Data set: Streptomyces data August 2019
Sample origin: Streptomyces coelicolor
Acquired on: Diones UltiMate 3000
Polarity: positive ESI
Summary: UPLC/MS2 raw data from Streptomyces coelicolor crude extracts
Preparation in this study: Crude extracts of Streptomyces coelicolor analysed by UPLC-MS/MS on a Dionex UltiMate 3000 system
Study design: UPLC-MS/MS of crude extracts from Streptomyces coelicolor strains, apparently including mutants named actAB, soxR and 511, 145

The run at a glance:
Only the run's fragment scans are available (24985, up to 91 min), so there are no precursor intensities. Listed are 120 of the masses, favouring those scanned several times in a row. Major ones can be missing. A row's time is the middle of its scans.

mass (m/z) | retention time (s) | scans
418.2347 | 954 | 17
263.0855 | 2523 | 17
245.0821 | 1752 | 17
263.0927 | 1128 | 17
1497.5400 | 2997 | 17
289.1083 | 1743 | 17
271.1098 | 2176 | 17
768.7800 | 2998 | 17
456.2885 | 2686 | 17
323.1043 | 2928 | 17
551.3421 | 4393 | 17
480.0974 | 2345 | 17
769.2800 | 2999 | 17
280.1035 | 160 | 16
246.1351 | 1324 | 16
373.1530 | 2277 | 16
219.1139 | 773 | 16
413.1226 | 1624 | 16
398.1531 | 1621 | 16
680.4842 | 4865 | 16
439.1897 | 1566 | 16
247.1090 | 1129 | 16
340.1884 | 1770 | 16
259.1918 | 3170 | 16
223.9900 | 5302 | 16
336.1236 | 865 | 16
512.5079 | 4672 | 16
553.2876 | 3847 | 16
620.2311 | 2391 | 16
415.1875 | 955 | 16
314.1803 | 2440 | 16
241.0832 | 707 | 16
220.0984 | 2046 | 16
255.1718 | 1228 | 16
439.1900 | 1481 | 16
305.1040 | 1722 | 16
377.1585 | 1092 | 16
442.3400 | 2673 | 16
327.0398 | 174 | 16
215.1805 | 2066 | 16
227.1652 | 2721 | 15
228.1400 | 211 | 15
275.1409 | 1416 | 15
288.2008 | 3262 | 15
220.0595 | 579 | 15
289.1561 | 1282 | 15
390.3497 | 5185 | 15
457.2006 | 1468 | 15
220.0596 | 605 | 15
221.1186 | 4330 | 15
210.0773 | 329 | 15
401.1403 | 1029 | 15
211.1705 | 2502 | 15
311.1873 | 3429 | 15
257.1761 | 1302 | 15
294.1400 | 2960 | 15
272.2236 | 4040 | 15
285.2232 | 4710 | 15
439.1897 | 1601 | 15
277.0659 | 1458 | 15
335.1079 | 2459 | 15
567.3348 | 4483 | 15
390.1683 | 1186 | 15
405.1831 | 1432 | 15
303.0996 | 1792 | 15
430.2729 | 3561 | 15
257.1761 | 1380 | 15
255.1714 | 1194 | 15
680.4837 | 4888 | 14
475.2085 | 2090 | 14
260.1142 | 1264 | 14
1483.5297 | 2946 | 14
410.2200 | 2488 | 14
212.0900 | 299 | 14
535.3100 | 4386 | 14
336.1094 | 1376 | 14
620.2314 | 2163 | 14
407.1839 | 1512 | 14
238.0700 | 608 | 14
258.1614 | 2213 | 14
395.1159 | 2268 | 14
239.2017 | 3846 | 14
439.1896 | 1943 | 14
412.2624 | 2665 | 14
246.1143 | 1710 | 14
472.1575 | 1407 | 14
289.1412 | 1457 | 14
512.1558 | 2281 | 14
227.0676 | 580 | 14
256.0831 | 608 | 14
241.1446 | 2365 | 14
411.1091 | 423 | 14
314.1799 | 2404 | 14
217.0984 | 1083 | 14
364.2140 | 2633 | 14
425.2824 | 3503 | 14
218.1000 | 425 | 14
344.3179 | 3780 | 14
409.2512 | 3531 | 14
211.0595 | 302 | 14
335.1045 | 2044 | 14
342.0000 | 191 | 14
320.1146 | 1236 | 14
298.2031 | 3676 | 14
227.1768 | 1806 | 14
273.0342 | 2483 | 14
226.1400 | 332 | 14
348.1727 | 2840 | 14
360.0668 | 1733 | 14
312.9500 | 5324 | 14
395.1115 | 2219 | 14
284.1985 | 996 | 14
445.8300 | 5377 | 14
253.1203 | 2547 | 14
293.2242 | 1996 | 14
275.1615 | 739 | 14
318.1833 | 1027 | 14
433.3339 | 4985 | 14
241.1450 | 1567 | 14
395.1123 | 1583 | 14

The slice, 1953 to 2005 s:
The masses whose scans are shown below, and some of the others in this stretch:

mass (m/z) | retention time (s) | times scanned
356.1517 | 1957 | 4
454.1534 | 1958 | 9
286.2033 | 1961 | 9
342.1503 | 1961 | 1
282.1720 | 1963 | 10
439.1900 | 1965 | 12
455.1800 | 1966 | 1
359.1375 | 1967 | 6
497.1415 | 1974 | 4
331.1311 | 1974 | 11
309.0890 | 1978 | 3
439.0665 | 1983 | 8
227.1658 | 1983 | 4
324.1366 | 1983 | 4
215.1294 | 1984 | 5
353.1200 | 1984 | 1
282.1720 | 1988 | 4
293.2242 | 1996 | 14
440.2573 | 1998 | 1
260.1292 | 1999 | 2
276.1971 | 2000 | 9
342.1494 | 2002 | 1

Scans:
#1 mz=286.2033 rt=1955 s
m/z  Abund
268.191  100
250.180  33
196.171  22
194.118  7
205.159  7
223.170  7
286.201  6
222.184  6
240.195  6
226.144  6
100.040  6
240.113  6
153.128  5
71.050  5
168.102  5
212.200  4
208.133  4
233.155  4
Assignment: Composition C15H28NO4+; not identified further. Confidence 1.00.
Peaks: 286.201 precursor; 268.191 C15H26NO3+ loss of H2O; 250.180 C15H24NO2+ loss of 2 H2O; 233.155 C15H21O2+ loss of 2 H2O + NH3; 226.144 C12H20NO3+ loss of C3H8O; 223.170 C14H23O2+ loss of CH5NO2; 208.133 C12H18NO2+; 205.159 C14H21O+; 196.171 C12H22NO+ loss of C3H6O3; 168.102 C9H14NO2+; 153.128 C10H17O+; 100.040 C4H6NO2+; 71.050 C4H7O+

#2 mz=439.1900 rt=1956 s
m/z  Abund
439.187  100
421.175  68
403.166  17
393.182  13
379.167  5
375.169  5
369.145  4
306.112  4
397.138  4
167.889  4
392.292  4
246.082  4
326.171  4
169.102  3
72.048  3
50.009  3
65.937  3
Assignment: Best ion formula, uncertain: C24H27N2O6+. Confidence 0.57.
Peaks: 439.187 precursor; 421.175 C24H25N2O5+ loss of H2O; 403.166 C24H23N2O4+ loss of 2 H2O; 393.182 C23H25N2O4+ loss of CH2O2; 379.167 C22H23N2O4+ loss of C2H4O2; 369.145 C20H21N2O5+ loss of C4H6O; 306.112 C19H16NO3+; 169.102 C13H13+

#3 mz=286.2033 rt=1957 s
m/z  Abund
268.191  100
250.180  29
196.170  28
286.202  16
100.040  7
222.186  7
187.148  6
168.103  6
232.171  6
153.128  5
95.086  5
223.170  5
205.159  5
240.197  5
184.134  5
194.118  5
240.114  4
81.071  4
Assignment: Composition C15H28NO4+; not identified further. Confidence 1.00.
Peaks: 286.202 precursor; 268.191 C15H26NO3+ loss of H2O; 250.180 C15H24NO2+ loss of 2 H2O; 240.197 C14H26NO2+ loss of CH2O2; 232.171 C15H22NO+ loss of 3 H2O; 223.170 C14H23O2+ loss of CH5NO2; 222.186 C14H24NO+ loss of CH2O2 + H2O; 205.159 C14H21O+; 196.170 C12H22NO+ loss of C3H6O3; 187.148 C14H19+; 184.134 C10H18NO2+; 168.103 C9H14NO2+; 153.128 C10H17O+; 100.040 C4H6NO2+; 95.086 C7H11+; 81.071 C6H9+

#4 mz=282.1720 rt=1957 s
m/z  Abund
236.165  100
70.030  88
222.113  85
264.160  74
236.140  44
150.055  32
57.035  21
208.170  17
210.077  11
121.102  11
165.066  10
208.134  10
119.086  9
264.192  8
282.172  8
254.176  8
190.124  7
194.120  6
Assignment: Composition C15H24NO4+; not identified further. Confidence 1.00.
Peaks: 282.172 precursor; 264.160 C15H22NO3+ loss of H2O; 254.176 C14H24NO3+ loss of CO; 236.165 C14H22NO2+ loss of CH2O2; 222.113 C12H16NO3+ loss of C3H8O; 210.077 C10H12NO4+ loss of C5H12; 208.170 C13H22NO+ loss of C2H2O3; 208.134 C12H18NO2+ loss of C3H6O2; 190.124 C12H16NO+ loss of C3H8O3; 150.055 C8H8NO2+; 121.102 C9H13+; 119.086 C9H11+; 70.030 C3H4NO+; 57.035 C3H5O+

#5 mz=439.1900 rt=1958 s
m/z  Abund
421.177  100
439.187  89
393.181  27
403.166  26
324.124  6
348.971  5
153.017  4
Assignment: Best ion formula, uncertain: C24H27N2O6+. Confidence 0.57.
Peaks: 439.187 precursor; 421.177 C24H25N2O5+ loss of H2O; 403.166 C24H23N2O4+ loss of 2 H2O; 393.181 C23H25N2O4+ loss of CH2O2; 324.124 C19H18NO4+

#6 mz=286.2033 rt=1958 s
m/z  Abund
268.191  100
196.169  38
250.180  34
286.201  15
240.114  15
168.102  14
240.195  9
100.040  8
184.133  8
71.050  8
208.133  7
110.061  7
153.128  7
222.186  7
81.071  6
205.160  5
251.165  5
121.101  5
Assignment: Composition C15H28NO4+; not identified further. Confidence 1.00.
Peaks: 286.201 precursor; 268.191 C15H26NO3+ loss of H2O; 251.165 C15H23O3+ loss of H2O + NH3; 250.180 C15H24NO2+ loss of 2 H2O; 222.186 C14H24NO+ loss of CH2O2 + H2O; 208.133 C12H18NO2+; 205.160 C14H21O+; 196.169 C12H22NO+ loss of C3H6O3; 184.133 C10H18NO2+; 168.102 C9H14NO2+; 153.128 C10H17O+; 121.101 C9H13+; 110.061 C6H8NO+; 100.040 C4H6NO2+; 81.071 C6H9+; 71.050 C4H7O+

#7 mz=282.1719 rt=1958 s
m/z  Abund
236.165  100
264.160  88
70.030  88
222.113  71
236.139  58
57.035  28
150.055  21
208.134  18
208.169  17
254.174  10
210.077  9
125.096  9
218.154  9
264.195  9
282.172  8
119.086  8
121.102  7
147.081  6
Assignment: Composition C15H24NO4+; not identified further. Confidence 1.00.
Peaks: 282.172 precursor; 264.160 C15H22NO3+ loss of H2O; 236.165 C14H22NO2+ loss of CH2O2; 222.113 C12H16NO3+ loss of C3H8O; 218.154 C14H20NO+ loss of CH2O2 + H2O; 210.077 C10H12NO4+ loss of C5H12; 208.169 C13H22NO+ loss of C2H2O3; 208.134 C12H18NO2+ loss of C3H6O2; 150.055 C8H8NO2+; 147.081 C10H11O+; 125.096 C8H13O+; 121.102 C9H13+; 119.086 C9H11+; 70.030 C3H4NO+; 57.035 C3H5O+

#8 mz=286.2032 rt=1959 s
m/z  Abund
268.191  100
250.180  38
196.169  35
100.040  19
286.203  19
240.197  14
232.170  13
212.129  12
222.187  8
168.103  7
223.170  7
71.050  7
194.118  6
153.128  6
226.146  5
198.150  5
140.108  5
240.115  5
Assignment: Composition C15H28NO4+; not identified further. Confidence 1.00.
Peaks: 286.203 precursor; 268.191 C15H26NO3+ loss of H2O; 250.180 C15H24NO2+ loss of 2 H2O; 240.197 C14H26NO2+ loss of CH2O2; 232.170 C15H22NO+ loss of 3 H2O; 223.170 C14H23O2+ loss of CH5NO2; 222.187 C14H24NO+ loss of CH2O2 + H2O; 212.129 C11H18NO3+ loss of C4H10O; 198.150 C11H20NO2+ loss of C4H8O2; 196.169 C12H22NO+ loss of C3H6O3; 168.103 C9H14NO2+; 153.128 C10H17O+; 140.108 C8H14NO+; 100.040 C4H6NO2+; 71.050 C4H7O+

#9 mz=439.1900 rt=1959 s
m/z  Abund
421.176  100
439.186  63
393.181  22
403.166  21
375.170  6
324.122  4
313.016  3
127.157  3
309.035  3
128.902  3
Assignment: Best ion formula, uncertain: C24H27N2O6+. Confidence 0.57.
Peaks: 439.186 precursor; 421.176 C24H25N2O5+ loss of H2O; 403.166 C24H23N2O4+ loss of 2 H2O; 393.181 C23H25N2O4+ loss of CH2O2; 375.170 C23H23N2O3+ loss of CH2O2 + H2O; 324.122 C19H18NO4+

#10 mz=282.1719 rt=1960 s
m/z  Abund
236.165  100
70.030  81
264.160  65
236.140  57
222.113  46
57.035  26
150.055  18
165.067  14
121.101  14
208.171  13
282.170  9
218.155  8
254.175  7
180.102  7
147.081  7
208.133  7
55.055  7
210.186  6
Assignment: Composition C15H24NO4+; not identified further. Confidence 1.00.
Peaks: 282.170 precursor; 264.160 C15H22NO3+ loss of H2O; 254.175 C14H24NO3+ loss of CO; 236.165 C14H22NO2+ loss of CH2O2; 222.113 C12H16NO3+ loss of C3H8O; 218.155 C14H20NO+ loss of CH2O2 + H2O; 210.186 C13H24NO+ loss of C2O3; 208.171 C13H22NO+ loss of C2H2O3; 208.133 C12H18NO2+ loss of C3H6O2; 180.102 C10H14NO2+; 150.055 C8H8NO2+; 147.081 C10H11O+; 121.101 C9H13+; 70.030 C3H4NO+; 57.035 C3H5O+; 55.055 C4H7+

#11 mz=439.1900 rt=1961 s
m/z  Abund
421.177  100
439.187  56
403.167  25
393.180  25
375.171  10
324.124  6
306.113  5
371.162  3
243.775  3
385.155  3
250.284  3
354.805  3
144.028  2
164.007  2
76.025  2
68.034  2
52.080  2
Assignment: Best ion formula, uncertain: C24H27N2O6+. Confidence 0.57.
Peaks: 439.187 precursor; 421.177 C24H25N2O5+ loss of H2O; 403.167 C24H23N2O4+ loss of 2 H2O; 375.171 C23H23N2O3+ loss of CH2O2 + H2O; 324.124 C19H18NO4+; 306.113 C19H16NO3+

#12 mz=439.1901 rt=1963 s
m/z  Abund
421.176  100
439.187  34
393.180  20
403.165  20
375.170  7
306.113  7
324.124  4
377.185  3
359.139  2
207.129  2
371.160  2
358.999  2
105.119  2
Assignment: Best ion formula, uncertain: C24H27N2O6+. Confidence 0.57.
Peaks: 439.187 precursor; 421.176 C24H25N2O5+ loss of H2O; 403.165 C24H23N2O4+ loss of 2 H2O; 393.180 C23H25N2O4+ loss of CH2O2; 375.170 C23H23N2O3+ loss of CH2O2 + H2O; 306.113 C19H16NO3+

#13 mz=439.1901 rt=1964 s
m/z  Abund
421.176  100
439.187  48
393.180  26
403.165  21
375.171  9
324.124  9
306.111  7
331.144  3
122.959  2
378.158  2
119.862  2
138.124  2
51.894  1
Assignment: Best ion formula, uncertain: C24H27N2O6+. Confidence 0.57.
Peaks: 439.187 precursor; 421.176 C24H25N2O5+ loss of H2O; 403.165 C24H23N2O4+ loss of 2 H2O; 393.180 C23H25N2O4+ loss of CH2O2; 375.171 C23H23N2O3+ loss of CH2O2 + H2O; 324.124 C19H18NO4+

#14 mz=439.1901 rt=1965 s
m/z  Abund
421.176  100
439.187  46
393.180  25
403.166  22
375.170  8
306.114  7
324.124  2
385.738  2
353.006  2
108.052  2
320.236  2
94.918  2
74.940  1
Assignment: Best ion formula, uncertain: C24H27N2O6+. Confidence 0.57.
Peaks: 439.187 precursor; 421.176 C24H25N2O5+ loss of H2O; 403.166 C24H23N2O4+ loss of 2 H2O; 393.180 C23H25N2O4+ loss of CH2O2; 375.170 C23H23N2O3+ loss of CH2O2 + H2O; 306.114 C19H16NO3+

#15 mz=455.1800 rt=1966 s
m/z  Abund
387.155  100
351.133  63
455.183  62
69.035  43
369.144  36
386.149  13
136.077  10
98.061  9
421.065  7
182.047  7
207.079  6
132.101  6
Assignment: Best ion formula, uncertain: C20H23N8O5+. Confidence 0.63.
Ranked candidates for C20H22N8O5 [M+H]+: 14% CNC(=O)c1nn(O)c(NC(=O)C2CC2)cc1=Nc1c(O)ccc(-c2ncn(C)n2)c1OC (in silico); 86% none of these
Peaks: 455.183 precursor; 387.155 C16H19N8O4+ loss of C4H4O; 386.149 C18H20N5O5+ loss of C2H3N3; 351.133 C16H15N8O2+; 136.077 C8H10NO+; 69.035 C4H5O+

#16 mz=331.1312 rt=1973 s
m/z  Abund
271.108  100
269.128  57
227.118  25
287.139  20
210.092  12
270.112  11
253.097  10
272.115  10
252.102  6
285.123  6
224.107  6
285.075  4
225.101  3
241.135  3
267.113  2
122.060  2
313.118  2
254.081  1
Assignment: C17H19N2O5+; most likely C17H18N2O5 as [M+H]+. No structure assigned. Confidence 0.94.
Peaks: 287.139 C16H19N2O3+ loss of CO2; 285.123 C16H17N2O3+ loss of CH2O2; 272.115 C15H16N2O3+•; 271.108 C15H15N2O3+ loss of C2H4O2; 270.112 C16H16NO3+ loss of CH3NO2; 269.128 C16H17N2O2+ loss of CH2O3; 253.097 C15H13N2O2+ loss of C2H6O3; 252.102 C16H14NO2+ loss of CH5NO3; 227.118 C14H15N2O+; 224.107 C15H14NO+; 210.092 C14H12NO+

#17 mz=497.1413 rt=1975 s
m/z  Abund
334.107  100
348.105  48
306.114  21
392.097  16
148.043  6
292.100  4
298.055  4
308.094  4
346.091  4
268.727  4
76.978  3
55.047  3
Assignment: Best ion formula, uncertain: C25H25N2O7S+. Confidence 0.73.
Peaks: 392.097 C22H18NO4S+; 348.105 C21H18NO2S+; 334.107 C20H16NO4+; 306.114 C19H16NO3+; 298.055 C16H12NO3S+; 292.100 C15H18NO3S+; 148.043 C5H10NO2S+

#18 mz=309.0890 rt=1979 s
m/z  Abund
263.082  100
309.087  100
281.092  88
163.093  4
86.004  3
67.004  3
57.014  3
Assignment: C17H13N2O4+; most likely C17H12N2O4 as [M+H]+. No structure assigned. Confidence 0.95.
Ranked candidates for C17H12N2O4 [M+H]+: 49% Flazin, O=C(O)c1cc2c([nH]c3ccccc32)c(-c2ccc(CO)o2)n1; 51% none of these
Peaks: 309.087 precursor; 281.092 C16H13N2O3+ loss of CO; 263.082 C16H11N2O2+ loss of CH2O2

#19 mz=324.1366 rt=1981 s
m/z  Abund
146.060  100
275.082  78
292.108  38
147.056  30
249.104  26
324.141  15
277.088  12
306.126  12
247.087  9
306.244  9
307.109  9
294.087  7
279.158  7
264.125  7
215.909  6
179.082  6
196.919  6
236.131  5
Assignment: Composition C18H18N3O3+; not identified further. Confidence 0.93.
Peaks: 307.109 C18H15N2O3+ loss of NH3; 294.087 C16H12N3O3+ loss of C2H6; 292.108 C17H14N3O2+ loss of CH4O; 275.082 C17H11N2O2+; 249.104 C16H13N2O+ loss of C2H5NO2; 247.087 C16H11N2O+ loss of C2H7NO2; 179.082 C9H11N2O2+; 147.056 C8H7N2O+; 146.060 C9H8NO+

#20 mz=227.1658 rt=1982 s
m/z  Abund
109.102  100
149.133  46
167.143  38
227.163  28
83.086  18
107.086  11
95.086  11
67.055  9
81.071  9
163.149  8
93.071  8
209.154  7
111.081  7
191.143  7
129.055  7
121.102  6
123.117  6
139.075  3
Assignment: Composition C13H23O3+; not identified further. Confidence 0.99.
Peaks: 227.163 precursor; 209.154 C13H21O2+ loss of H2O; 191.143 C13H19O+ loss of 2 H2O; 167.143 C11H19O+ loss of C2H4O2; 163.149 C12H19+ loss of CH2O2 + H2O; 149.133 C11H17+ loss of C2H6O3; 129.055 C6H9O3+ loss of C7H14; 123.117 C9H15+; 121.102 C9H13+; 111.081 C7H11O+; 109.102 C8H13+; 107.086 C8H11+; 95.086 C7H11+; 93.071 C7H9+; 83.086 C6H11+; 81.071 C6H9+; 67.055 C5H7+

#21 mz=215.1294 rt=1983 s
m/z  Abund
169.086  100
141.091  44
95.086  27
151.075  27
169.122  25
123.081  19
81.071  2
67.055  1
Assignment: C11H19O4+; most likely C11H18O4 as [M+H]+. No structure assigned. Confidence 0.99.
Peaks: 169.122 C10H17O2+ loss of CH2O2; 169.086 C9H13O3+ loss of C2H6O; 151.075 C9H11O2+; 141.091 C8H13O2+ loss of C3H6O2; 123.081 C8H11O+ loss of C3H8O3; 95.086 C7H11+

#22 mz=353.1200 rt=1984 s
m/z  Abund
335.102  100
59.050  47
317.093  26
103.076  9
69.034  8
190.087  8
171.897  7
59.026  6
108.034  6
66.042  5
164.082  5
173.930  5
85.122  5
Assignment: Low-mass fragments fit 103.076 C5H11O2+, 69.034 C4H5O+, 59.050 C3H7O+.

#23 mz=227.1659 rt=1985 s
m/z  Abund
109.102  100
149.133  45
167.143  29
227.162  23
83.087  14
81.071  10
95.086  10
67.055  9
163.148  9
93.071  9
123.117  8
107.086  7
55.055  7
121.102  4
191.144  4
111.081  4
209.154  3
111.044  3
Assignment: Composition C13H23O3+; not identified further. Confidence 0.99.
Peaks: 227.162 precursor; 191.144 C13H19O+ loss of 2 H2O; 167.143 C11H19O+ loss of C2H4O2; 163.148 C12H19+ loss of CH2O2 + H2O; 149.133 C11H17+ loss of C2H6O3; 123.117 C9H15+; 121.102 C9H13+; 109.102 C8H13+; 107.086 C8H11+; 95.086 C7H11+; 93.071 C7H9+; 83.087 C6H11+; 81.071 C6H9+; 67.055 C5H7+; 55.055 C4H7+

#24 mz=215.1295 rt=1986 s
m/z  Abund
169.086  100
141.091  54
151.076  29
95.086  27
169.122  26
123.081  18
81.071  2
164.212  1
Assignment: C11H19O4+; most likely C11H18O4 as [M+H]+. No structure assigned. Confidence 0.99.
Peaks: 169.122 C10H17O2+ loss of CH2O2; 169.086 C9H13O3+ loss of C2H6O; 151.076 C9H11O2+; 141.091 C8H13O2+ loss of C3H6O2; 123.081 C8H11O+ loss of C3H8O3; 95.086 C7H11+

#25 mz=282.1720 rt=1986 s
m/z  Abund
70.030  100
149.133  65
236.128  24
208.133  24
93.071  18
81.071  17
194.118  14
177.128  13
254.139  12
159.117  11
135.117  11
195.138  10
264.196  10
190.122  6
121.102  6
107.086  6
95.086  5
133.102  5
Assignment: C15H24NO4+; most likely C15H23NO4 as [M+H]+. No structure assigned. Confidence 0.75.
Ranked candidates for C15H23NO4 [M+H]+: 11% O=C(O)CCCCCCCCCCC(=O)c1ncco1 (in silico); 89% none of these
Peaks: 254.139 C13H20NO4+ loss of C2H4; 236.128 C13H18NO3+ loss of C2H6O; 208.133 C12H18NO2+ loss of C3H6O2; 195.138 C12H19O2+ loss of C3H5NO2; 194.118 C11H16NO2+ loss of C4H8O2; 190.122 C12H16NO+ loss of C3H8O3; 177.128 C12H17O+; 159.117 C12H15+; 149.133 C11H17+; 135.117 C10H15+; 133.102 C10H13+; 121.102 C9H13+; 107.086 C8H11+; 95.086 C7H11+; 93.071 C7H9+; 81.071 C6H9+; 70.030 C3H4NO+

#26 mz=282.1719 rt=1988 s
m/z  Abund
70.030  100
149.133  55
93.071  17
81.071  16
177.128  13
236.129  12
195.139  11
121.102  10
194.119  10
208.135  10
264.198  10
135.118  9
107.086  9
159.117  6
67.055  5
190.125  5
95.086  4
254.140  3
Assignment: C15H24NO4+; most likely C15H23NO4 as [M+H]+. No structure assigned. Confidence 0.75.
Ranked candidates for C15H23NO4 [M+H]+: 11% O=C(O)CCCCCCCCCCC(=O)c1ncco1 (in silico); 89% none of these
Peaks: 236.129 C13H18NO3+ loss of C2H6O; 208.135 C12H18NO2+ loss of C3H6O2; 195.139 C12H19O2+ loss of C3H5NO2; 194.119 C11H16NO2+ loss of C4H8O2; 177.128 C12H17O+; 159.117 C12H15+; 149.133 C11H17+; 135.118 C10H15+; 121.102 C9H13+; 107.086 C8H11+; 95.086 C7H11+; 93.071 C7H9+; 81.071 C6H9+; 70.030 C3H4NO+; 67.055 C5H7+

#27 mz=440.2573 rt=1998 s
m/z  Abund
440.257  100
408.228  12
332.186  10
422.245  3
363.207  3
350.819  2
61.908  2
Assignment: Best ion formula, uncertain: C25H34N3O4+. Confidence 0.73.
Ranked candidates for C25H33N3O4 [M+H]+: 20% Rubrumline B, C=CC(C)(C)c1[nH]c2ccc(CC(O)C(C)(C)OC)cc2c1C=C1NC(=O)C(C)NC1=O; 7% Rubrumazine A, C=CC(C)(C)c1[nH]c2c(CC(O)C(C)(C)OC)cccc2c1C=C1NC(=O)C(C)NC1=O; 73% none of these
Peaks: 440.257 precursor; 422.245 C25H32N3O3+ loss of H2O; 408.228 C24H30N3O3+ loss of CH4O; 363.207 C23H27N2O2+ loss of C2H7NO2; 332.186 C19H26NO4+

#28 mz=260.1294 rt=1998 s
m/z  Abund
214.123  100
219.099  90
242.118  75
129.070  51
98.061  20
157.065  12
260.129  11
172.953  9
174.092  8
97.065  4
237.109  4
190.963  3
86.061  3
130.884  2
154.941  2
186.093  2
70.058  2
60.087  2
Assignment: Composition C15H18NO3+; not identified further. Confidence 1.00.
Peaks: 260.129 precursor; 242.118 C15H16NO2+ loss of H2O; 214.123 C14H16NO+ loss of CH2O2; 174.092 C11H12NO+ loss of C4H6O2; 157.065 C11H9O+; 129.070 C10H9+; 98.061 C5H8NO+; 97.065 C6H9O+

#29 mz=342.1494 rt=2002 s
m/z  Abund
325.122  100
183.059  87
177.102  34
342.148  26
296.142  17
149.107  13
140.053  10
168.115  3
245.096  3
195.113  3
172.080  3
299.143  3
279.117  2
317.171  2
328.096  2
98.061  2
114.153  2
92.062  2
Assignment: C15H24N3O4S+; most likely C15H23N3O4S as [M+H]+. No structure assigned. Confidence 0.98. Likely class: Carboxylic acids and derivatives.
Peaks: 342.148 precursor; 325.122 C15H21N2O4S+ loss of NH3; 296.142 C14H22N3O2S+ loss of CH2O2; 183.059 C8H11N2OS+; 177.102 C10H13N2O+; 149.107 C9H13N2+; 140.053 C7H10NS+

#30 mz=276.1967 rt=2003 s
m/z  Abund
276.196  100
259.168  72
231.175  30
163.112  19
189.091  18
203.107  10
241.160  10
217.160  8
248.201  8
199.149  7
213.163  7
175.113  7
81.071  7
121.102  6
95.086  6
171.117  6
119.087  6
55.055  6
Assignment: Composition C17H26NO2+; not identified further. Confidence 0.99.
Peaks: 276.196 precursor; 259.168 C17H23O2+ loss of NH3; 248.201 C16H26NO+ loss of CO; 241.160 C17H21O+ loss of H2O + NH3; 231.175 C16H23O+ loss of CH3NO; 217.160 C15H21O+ loss of C2H5NO; 213.163 C16H21+ loss of CH5NO2; 203.107 C13H15O2+ loss of C4H11N; 199.149 C15H19+ loss of C2H7NO2; 189.091 C12H13O2+ loss of C5H13N; 175.113 C12H15O+; 171.117 C13H15+; 163.112 C11H15O+; 121.102 C9H13+; 119.087 C9H11+; 95.086 C7H11+; 81.071 C6H9+; 55.055 C4H7+

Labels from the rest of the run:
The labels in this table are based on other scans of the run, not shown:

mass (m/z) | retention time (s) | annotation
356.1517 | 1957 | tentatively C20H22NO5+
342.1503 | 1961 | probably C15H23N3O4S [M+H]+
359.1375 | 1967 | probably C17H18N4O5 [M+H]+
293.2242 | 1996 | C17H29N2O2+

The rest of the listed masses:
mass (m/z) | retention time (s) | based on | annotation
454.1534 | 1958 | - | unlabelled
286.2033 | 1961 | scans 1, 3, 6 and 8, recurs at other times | C15H28NO4+ (perhaps background, or a peak's tail)
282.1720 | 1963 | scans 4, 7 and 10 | C15H24NO4+
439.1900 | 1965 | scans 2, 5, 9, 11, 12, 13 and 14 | tentatively C24H27N2O6+
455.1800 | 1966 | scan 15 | tentatively C20H23N8O5+
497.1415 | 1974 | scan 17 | tentatively C25H25N2O7S+
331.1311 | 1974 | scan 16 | probably C17H18N2O5 [M+H]+
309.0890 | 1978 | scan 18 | probably C17H12N2O4 [M+H]+
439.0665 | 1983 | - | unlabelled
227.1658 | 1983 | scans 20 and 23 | C13H23O3+
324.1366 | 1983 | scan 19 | C18H18N3O3+
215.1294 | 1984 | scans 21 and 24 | probably C11H18O4 [M+H]+
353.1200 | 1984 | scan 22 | unlabelled
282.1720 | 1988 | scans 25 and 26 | probably C15H23NO4 [M+H]+
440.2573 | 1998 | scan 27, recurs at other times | tentatively C25H34N3O4+ (perhaps background, or a peak's tail)
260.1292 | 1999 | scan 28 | C15H18NO3+
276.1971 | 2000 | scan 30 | C17H26NO2+
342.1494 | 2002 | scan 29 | probably C15H23N3O4S [M+H]+